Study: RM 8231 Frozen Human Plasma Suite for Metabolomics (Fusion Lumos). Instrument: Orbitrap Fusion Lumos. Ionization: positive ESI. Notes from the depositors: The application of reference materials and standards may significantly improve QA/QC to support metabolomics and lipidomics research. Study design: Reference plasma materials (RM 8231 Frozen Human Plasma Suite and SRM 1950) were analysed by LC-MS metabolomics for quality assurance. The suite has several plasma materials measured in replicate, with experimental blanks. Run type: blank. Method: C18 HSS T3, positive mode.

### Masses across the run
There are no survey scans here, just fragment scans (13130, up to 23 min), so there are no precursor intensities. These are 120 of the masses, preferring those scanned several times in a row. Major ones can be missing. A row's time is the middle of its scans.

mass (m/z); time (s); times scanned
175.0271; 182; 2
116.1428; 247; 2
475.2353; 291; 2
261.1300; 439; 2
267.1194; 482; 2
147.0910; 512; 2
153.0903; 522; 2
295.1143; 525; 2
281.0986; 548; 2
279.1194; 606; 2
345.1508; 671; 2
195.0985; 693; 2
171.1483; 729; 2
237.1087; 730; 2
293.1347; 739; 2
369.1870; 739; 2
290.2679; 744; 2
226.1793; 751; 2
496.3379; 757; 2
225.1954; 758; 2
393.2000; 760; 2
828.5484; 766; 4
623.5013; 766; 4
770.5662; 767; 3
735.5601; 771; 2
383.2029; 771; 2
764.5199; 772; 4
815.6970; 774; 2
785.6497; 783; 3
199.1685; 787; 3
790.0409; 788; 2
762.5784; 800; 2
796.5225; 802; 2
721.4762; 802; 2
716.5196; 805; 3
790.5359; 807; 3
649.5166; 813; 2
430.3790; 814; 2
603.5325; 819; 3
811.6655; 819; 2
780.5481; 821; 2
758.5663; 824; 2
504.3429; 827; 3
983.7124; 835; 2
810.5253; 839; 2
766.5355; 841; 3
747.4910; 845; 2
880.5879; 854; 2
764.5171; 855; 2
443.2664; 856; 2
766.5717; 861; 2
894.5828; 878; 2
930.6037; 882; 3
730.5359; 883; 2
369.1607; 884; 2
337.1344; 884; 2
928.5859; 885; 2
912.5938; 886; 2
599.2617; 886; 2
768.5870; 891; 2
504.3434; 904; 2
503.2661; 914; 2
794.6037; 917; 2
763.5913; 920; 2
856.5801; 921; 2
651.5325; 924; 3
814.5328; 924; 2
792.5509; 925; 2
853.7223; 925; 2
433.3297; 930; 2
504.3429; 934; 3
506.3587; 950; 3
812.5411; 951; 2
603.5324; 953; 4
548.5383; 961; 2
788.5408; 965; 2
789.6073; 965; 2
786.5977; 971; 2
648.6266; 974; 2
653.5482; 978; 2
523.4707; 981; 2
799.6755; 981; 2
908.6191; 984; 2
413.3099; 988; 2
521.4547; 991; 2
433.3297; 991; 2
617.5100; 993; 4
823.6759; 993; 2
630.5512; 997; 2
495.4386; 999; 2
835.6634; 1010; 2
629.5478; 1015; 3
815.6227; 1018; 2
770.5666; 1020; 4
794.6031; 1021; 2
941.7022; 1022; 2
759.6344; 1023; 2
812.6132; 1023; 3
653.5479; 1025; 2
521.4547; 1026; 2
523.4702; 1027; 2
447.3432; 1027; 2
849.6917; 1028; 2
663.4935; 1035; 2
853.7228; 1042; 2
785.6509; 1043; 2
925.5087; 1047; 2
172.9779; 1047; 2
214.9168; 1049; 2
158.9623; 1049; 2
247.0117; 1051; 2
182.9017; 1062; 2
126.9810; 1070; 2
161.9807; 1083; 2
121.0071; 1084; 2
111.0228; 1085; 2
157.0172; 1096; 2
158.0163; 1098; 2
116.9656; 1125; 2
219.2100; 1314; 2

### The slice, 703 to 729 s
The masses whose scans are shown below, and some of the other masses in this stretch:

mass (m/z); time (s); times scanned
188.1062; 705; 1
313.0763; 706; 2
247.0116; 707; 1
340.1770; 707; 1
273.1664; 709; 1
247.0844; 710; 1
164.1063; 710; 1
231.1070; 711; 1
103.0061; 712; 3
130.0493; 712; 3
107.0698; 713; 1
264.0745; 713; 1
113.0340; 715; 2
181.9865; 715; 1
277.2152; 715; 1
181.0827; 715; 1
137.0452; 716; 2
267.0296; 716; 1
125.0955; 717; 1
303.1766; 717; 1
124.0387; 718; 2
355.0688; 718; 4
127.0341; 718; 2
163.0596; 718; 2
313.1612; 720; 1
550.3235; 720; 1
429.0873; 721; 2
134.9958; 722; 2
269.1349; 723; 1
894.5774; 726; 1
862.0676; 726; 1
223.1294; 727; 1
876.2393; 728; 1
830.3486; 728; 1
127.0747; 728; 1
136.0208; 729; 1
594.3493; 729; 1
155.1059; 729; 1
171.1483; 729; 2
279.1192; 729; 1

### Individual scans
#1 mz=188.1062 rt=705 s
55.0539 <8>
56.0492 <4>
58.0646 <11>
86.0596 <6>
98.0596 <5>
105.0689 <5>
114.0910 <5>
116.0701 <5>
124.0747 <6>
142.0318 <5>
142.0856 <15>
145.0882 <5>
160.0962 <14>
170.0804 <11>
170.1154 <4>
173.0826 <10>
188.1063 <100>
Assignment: Ion formula probably C12H14NO+.
Fragment ions:
  55.0539: C4H7+ (C8H7NO lost)
  56.0492: C3H6N+ (C9H8O lost)
  58.0646: C3H8N+ (C9H6O lost)
  86.0596: C4H8NO+ (C8H6 lost)
  98.0596: C5H8NO+ (C7H6 lost)
  105.0689: C8H9+ (C4H5NO lost)
  124.0747: C7H10NO+ (C5H4 lost)
  145.0882: C10H11N+•
  173.0826: C11H11NO+•
  188.1063: C12H14NO+ (precursor)

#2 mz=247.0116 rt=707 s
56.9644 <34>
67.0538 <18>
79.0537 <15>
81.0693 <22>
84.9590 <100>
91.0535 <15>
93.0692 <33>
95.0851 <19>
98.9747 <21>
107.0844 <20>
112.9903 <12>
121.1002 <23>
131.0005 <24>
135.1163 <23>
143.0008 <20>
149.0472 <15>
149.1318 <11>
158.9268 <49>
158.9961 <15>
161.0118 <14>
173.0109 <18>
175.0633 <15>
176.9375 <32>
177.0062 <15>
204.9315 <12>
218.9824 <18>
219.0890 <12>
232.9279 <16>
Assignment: Reads as calcium adduct ion (CaC7H11O7+).

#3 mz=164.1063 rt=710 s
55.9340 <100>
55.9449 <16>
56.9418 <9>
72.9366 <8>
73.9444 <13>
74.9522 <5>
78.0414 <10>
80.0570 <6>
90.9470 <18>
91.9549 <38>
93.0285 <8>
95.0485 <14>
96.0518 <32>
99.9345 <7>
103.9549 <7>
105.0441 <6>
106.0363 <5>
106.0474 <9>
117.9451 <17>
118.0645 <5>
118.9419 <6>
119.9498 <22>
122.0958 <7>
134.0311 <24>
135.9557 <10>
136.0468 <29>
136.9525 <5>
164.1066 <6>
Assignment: Ion formula probably C10H14NO+. This spectrum alone may not be enough to confirm it. Some main peaks are unassigned, so the spectrum may be mixed.

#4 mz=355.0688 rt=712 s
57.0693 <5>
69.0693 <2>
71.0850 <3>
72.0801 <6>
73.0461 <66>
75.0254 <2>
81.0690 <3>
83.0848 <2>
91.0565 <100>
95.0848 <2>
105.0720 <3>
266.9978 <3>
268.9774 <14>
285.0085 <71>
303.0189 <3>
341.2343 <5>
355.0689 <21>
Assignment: Reads as siloxane background ion.

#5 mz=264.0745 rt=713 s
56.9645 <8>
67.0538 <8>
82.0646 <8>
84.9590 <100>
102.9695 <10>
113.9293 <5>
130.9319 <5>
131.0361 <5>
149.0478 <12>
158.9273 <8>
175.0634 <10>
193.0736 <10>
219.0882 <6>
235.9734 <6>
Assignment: Reads as calcium adduct ion (CaC8H18NO6+).

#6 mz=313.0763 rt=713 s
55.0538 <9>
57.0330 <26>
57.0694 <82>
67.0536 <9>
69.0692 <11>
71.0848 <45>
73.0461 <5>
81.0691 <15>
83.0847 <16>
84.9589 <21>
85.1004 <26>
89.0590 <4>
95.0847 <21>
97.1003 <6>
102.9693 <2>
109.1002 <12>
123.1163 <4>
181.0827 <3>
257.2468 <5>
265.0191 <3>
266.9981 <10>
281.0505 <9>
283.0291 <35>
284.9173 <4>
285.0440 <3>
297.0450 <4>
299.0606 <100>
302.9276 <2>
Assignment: Low-mass fragments fit 109.1002 C8H13+, 97.1003 C7H13+, 95.0847 C7H11+, 85.1004 C6H13+, 83.0847 C6H11+, 81.0691 C6H9+, 71.0848 C5H11+, 69.0692 C5H9+, 67.0536 C5H7+, 57.0694 C4H9+, 57.0330 C3H5O+, 55.0538 C4H7+. Formula: undetermined. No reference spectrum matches.

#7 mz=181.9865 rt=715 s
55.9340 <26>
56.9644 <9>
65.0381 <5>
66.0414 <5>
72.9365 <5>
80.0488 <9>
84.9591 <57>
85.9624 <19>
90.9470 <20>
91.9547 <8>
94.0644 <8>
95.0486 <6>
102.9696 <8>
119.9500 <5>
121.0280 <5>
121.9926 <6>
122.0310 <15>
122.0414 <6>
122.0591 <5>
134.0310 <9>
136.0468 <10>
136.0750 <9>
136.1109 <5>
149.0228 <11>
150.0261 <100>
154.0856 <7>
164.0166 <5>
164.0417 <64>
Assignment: Formula: undetermined. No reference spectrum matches.

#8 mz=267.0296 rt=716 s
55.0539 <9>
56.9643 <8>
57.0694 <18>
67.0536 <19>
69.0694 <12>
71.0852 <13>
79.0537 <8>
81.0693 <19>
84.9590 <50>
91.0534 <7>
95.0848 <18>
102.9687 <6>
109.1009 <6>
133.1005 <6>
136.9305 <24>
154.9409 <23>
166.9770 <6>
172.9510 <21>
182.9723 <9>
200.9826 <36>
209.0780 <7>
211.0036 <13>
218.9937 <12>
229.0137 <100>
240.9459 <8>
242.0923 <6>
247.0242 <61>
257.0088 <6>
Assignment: Reads as metal adduct ion.

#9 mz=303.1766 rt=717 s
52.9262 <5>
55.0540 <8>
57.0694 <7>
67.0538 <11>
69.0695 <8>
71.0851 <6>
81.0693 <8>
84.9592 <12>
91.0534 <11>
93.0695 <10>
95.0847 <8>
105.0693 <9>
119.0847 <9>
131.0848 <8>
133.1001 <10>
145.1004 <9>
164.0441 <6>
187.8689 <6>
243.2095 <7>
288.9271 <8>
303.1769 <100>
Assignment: Ion formula probably C11H23N6O4+. This spectrum alone may not be enough to confirm it.
Fragment ions:
  55.0540: C4H7+
  57.0694: C4H9+
  67.0538: C5H7+
  69.0695: C5H9+
  71.0851: C5H11+
  81.0693: C6H9+
  91.0534: C7H7+
  93.0695: C7H9+
  95.0847: C7H11+
  164.0441: C7H6N3O2+
  303.1769: C11H23N6O4+ (precursor)

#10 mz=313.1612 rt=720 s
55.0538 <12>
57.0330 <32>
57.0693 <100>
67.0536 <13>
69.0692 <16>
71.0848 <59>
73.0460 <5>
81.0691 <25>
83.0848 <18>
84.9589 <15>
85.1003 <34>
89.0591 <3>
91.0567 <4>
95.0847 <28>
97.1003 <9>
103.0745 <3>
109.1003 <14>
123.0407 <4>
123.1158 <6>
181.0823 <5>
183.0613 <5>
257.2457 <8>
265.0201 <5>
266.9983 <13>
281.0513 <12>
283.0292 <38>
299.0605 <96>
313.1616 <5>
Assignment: Low-mass fragments fit 123.1158 C9H15+, 109.1003 C8H13+, 97.1003 C7H13+, 95.0847 C7H11+, 85.1003 C6H13+, 83.0848 C6H11+, 81.0691 C6H9+, 71.0848 C5H11+, 69.0692 C5H9+, 67.0536 C5H7+, 57.0693 C4H9+, 57.0330 C3H5O+, 55.0538 C4H7+. Formula: undetermined. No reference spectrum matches.

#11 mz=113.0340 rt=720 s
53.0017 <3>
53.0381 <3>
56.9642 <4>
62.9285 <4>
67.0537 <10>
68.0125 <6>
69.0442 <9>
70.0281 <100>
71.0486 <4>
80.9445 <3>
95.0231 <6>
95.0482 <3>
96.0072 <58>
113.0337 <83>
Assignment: [M+H]+ of C4H4N2O2; best candidate, uncertain: Uracil, O=c1cc[nH]c(=O)[nH]1.
Fragment ions:
  68.0125: C3H2NO+ (CH3NO lost)
  69.0442: C3H5N2+ (CO2 lost)
  70.0281: C3H4NO+ (HNCO lost)
  95.0231: C4H3N2O+ (H2O lost)
  96.0072: C4H2NO2+ (NH3 lost)
  113.0337: C4H5N2O2+ (precursor)
Structure candidates for C4H4N2O2 [M+H]+, most likely first:
  Uracil, O=c1cc[nH]c(=O)[nH]1 (61%)
  other (39%)

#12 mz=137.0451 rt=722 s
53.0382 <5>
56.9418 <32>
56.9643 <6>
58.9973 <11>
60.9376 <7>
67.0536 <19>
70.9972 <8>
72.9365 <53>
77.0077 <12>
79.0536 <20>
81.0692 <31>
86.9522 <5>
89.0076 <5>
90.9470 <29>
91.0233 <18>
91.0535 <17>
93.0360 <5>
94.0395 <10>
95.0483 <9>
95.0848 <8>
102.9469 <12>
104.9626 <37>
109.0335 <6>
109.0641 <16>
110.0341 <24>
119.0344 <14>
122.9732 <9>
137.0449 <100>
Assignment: Ion formula C5H5N4O+; adduct and structure open. Some main peaks are unassigned, so the spectrum may be mixed.

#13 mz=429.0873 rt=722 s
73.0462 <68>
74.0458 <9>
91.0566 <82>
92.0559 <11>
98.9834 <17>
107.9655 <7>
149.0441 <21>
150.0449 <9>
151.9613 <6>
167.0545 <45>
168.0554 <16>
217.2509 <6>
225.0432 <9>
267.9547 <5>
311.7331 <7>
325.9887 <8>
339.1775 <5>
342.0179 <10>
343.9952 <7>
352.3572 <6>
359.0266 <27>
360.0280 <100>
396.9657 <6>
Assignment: Reads as siloxane background ion. A better scan would help confirm this.

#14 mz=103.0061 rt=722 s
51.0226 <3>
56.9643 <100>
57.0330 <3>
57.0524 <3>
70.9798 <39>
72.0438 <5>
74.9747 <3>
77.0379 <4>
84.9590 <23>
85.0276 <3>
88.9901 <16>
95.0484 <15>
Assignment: Reads as inorganic or metal-containing ion.

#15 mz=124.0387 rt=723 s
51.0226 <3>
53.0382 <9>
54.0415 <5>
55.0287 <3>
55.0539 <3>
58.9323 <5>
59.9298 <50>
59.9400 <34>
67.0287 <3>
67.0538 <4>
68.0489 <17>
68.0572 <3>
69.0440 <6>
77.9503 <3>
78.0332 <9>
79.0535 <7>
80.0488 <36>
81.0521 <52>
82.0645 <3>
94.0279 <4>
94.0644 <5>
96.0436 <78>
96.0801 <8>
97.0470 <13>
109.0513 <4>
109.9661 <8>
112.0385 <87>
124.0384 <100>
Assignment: Likely formula C6H5NO2 ([M+H]+, ion C6H6NO2+).
Fragment ions:
  53.0382: C4H5+ (C2HNO2 lost)
  68.0489: C4H6N+ (C2O2 lost)
  78.0332: C5H4N+ (CH2O2 lost)
  80.0488: C5H6N+ (CO2 lost)
  94.0279: C5H4NO+ (CH2O lost)
  96.0436: C5H6NO+ (CO lost)
  124.0384: C6H6NO2+ (precursor)
Structure candidates for C6H5NO2 [M+H]+, most likely first:
  nicotinic acid, O=C(O)c1cccnc1 (22%)
  5-hydroxypyridine-2-carbaldehyde, O=Cc1ccc(O)cn1 (11%)
  other (67%)

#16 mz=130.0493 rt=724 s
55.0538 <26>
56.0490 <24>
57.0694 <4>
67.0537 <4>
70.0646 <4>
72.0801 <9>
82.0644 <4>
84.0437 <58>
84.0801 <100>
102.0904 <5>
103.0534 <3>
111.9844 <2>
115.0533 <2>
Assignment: Likely formula C5H7NO3 ([M+H]+, ion C5H8NO3+). Likely class: Carboxylic acids and derivatives.
Fragment ions:
  55.0538: C4H7+ (CHNO3 lost)
  56.0490: C3H6N+ (C2H2O3 lost)
  84.0437: C4H6NO+ (CH2O2 lost)
Structure candidates, most likely first:
  Pyroglutamic acid, O=C1CCC(C(=O)O)N1 as [M+H]+ (19%)
  glutamic acid, NC(CCC(=O)O)C(=O)O as [M+H-H2O]+ (11%)
  4-Oxoproline, O=C1CNC(C(=O)O)C1 as [M+H]+ (5%)
  other (65%)

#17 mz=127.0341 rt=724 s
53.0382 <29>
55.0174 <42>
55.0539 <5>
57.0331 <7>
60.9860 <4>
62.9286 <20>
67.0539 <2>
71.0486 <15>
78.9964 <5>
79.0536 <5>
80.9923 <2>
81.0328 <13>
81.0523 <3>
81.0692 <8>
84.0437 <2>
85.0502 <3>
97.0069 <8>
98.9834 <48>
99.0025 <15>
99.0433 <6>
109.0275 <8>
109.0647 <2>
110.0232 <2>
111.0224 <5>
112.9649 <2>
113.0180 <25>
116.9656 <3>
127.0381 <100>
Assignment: Precursor loses C2H4 to 99.0025. Low-mass fragments fit 71.0486 C4H7O+. Formula: undetermined. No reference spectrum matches.

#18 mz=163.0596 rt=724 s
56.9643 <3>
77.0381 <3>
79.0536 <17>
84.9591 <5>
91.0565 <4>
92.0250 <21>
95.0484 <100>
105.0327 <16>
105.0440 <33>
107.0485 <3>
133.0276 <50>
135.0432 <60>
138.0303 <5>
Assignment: Ion formula probably C6H11O5+. A better scan would help confirm this.

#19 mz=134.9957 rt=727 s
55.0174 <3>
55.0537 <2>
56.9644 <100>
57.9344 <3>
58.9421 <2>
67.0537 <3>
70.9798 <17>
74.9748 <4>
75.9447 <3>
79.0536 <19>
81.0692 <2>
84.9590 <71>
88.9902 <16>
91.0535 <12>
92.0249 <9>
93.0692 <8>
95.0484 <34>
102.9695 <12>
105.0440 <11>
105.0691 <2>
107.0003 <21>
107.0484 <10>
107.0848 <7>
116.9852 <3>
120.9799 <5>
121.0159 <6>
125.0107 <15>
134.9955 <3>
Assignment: Reads as calcium adduct ion (CaC2H7O4+).

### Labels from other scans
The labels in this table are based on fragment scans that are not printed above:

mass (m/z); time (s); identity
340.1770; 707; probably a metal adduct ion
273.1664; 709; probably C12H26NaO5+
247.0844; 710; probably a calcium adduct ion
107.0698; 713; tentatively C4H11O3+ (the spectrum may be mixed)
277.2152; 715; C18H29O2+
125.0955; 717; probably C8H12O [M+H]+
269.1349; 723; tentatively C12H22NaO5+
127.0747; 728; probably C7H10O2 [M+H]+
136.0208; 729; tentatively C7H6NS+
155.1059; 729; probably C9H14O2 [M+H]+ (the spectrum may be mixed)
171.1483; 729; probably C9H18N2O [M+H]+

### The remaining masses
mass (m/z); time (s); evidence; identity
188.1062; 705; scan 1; tentatively C12H14NO+
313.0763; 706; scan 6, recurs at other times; unassigned (perhaps background, or a peak's tail)
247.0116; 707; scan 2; probably a calcium adduct ion
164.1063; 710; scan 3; tentatively C10H14NO+ (the spectrum may be mixed)
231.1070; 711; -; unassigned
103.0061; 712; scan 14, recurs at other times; probably an inorganic or metal-containing ion (perhaps background, or a peak's tail)
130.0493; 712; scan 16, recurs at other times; probably C5H7NO3 [M+H]+ (perhaps background, or a peak's tail)
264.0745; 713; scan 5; probably a calcium adduct ion
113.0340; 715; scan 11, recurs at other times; tentatively Uracil, C4H4N2O2 [M+H]+ (perhaps background, or a peak's tail)
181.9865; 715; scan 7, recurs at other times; unassigned (perhaps background, or a peak's tail)
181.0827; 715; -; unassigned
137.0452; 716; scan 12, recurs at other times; probably C5H5N4O+ (the spectrum may be mixed) (perhaps background, or a peak's tail)
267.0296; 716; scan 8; probably a metal adduct ion
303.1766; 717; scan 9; tentatively C11H23N6O4+
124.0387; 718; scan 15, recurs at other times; probably C6H5NO2 [M+H]+ (perhaps background, or a peak's tail)
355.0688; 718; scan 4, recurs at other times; probably a siloxane background ion (perhaps background, or a peak's tail)
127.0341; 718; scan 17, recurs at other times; unassigned (perhaps background, or a peak's tail)
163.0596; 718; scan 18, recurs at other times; tentatively C6H11O5+ (perhaps background, or a peak's tail)
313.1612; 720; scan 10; unassigned
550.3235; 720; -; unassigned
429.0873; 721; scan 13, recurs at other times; probably a siloxane background ion (perhaps background, or a peak's tail)
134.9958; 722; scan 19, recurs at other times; probably a calcium adduct ion (perhaps background, or a peak's tail)
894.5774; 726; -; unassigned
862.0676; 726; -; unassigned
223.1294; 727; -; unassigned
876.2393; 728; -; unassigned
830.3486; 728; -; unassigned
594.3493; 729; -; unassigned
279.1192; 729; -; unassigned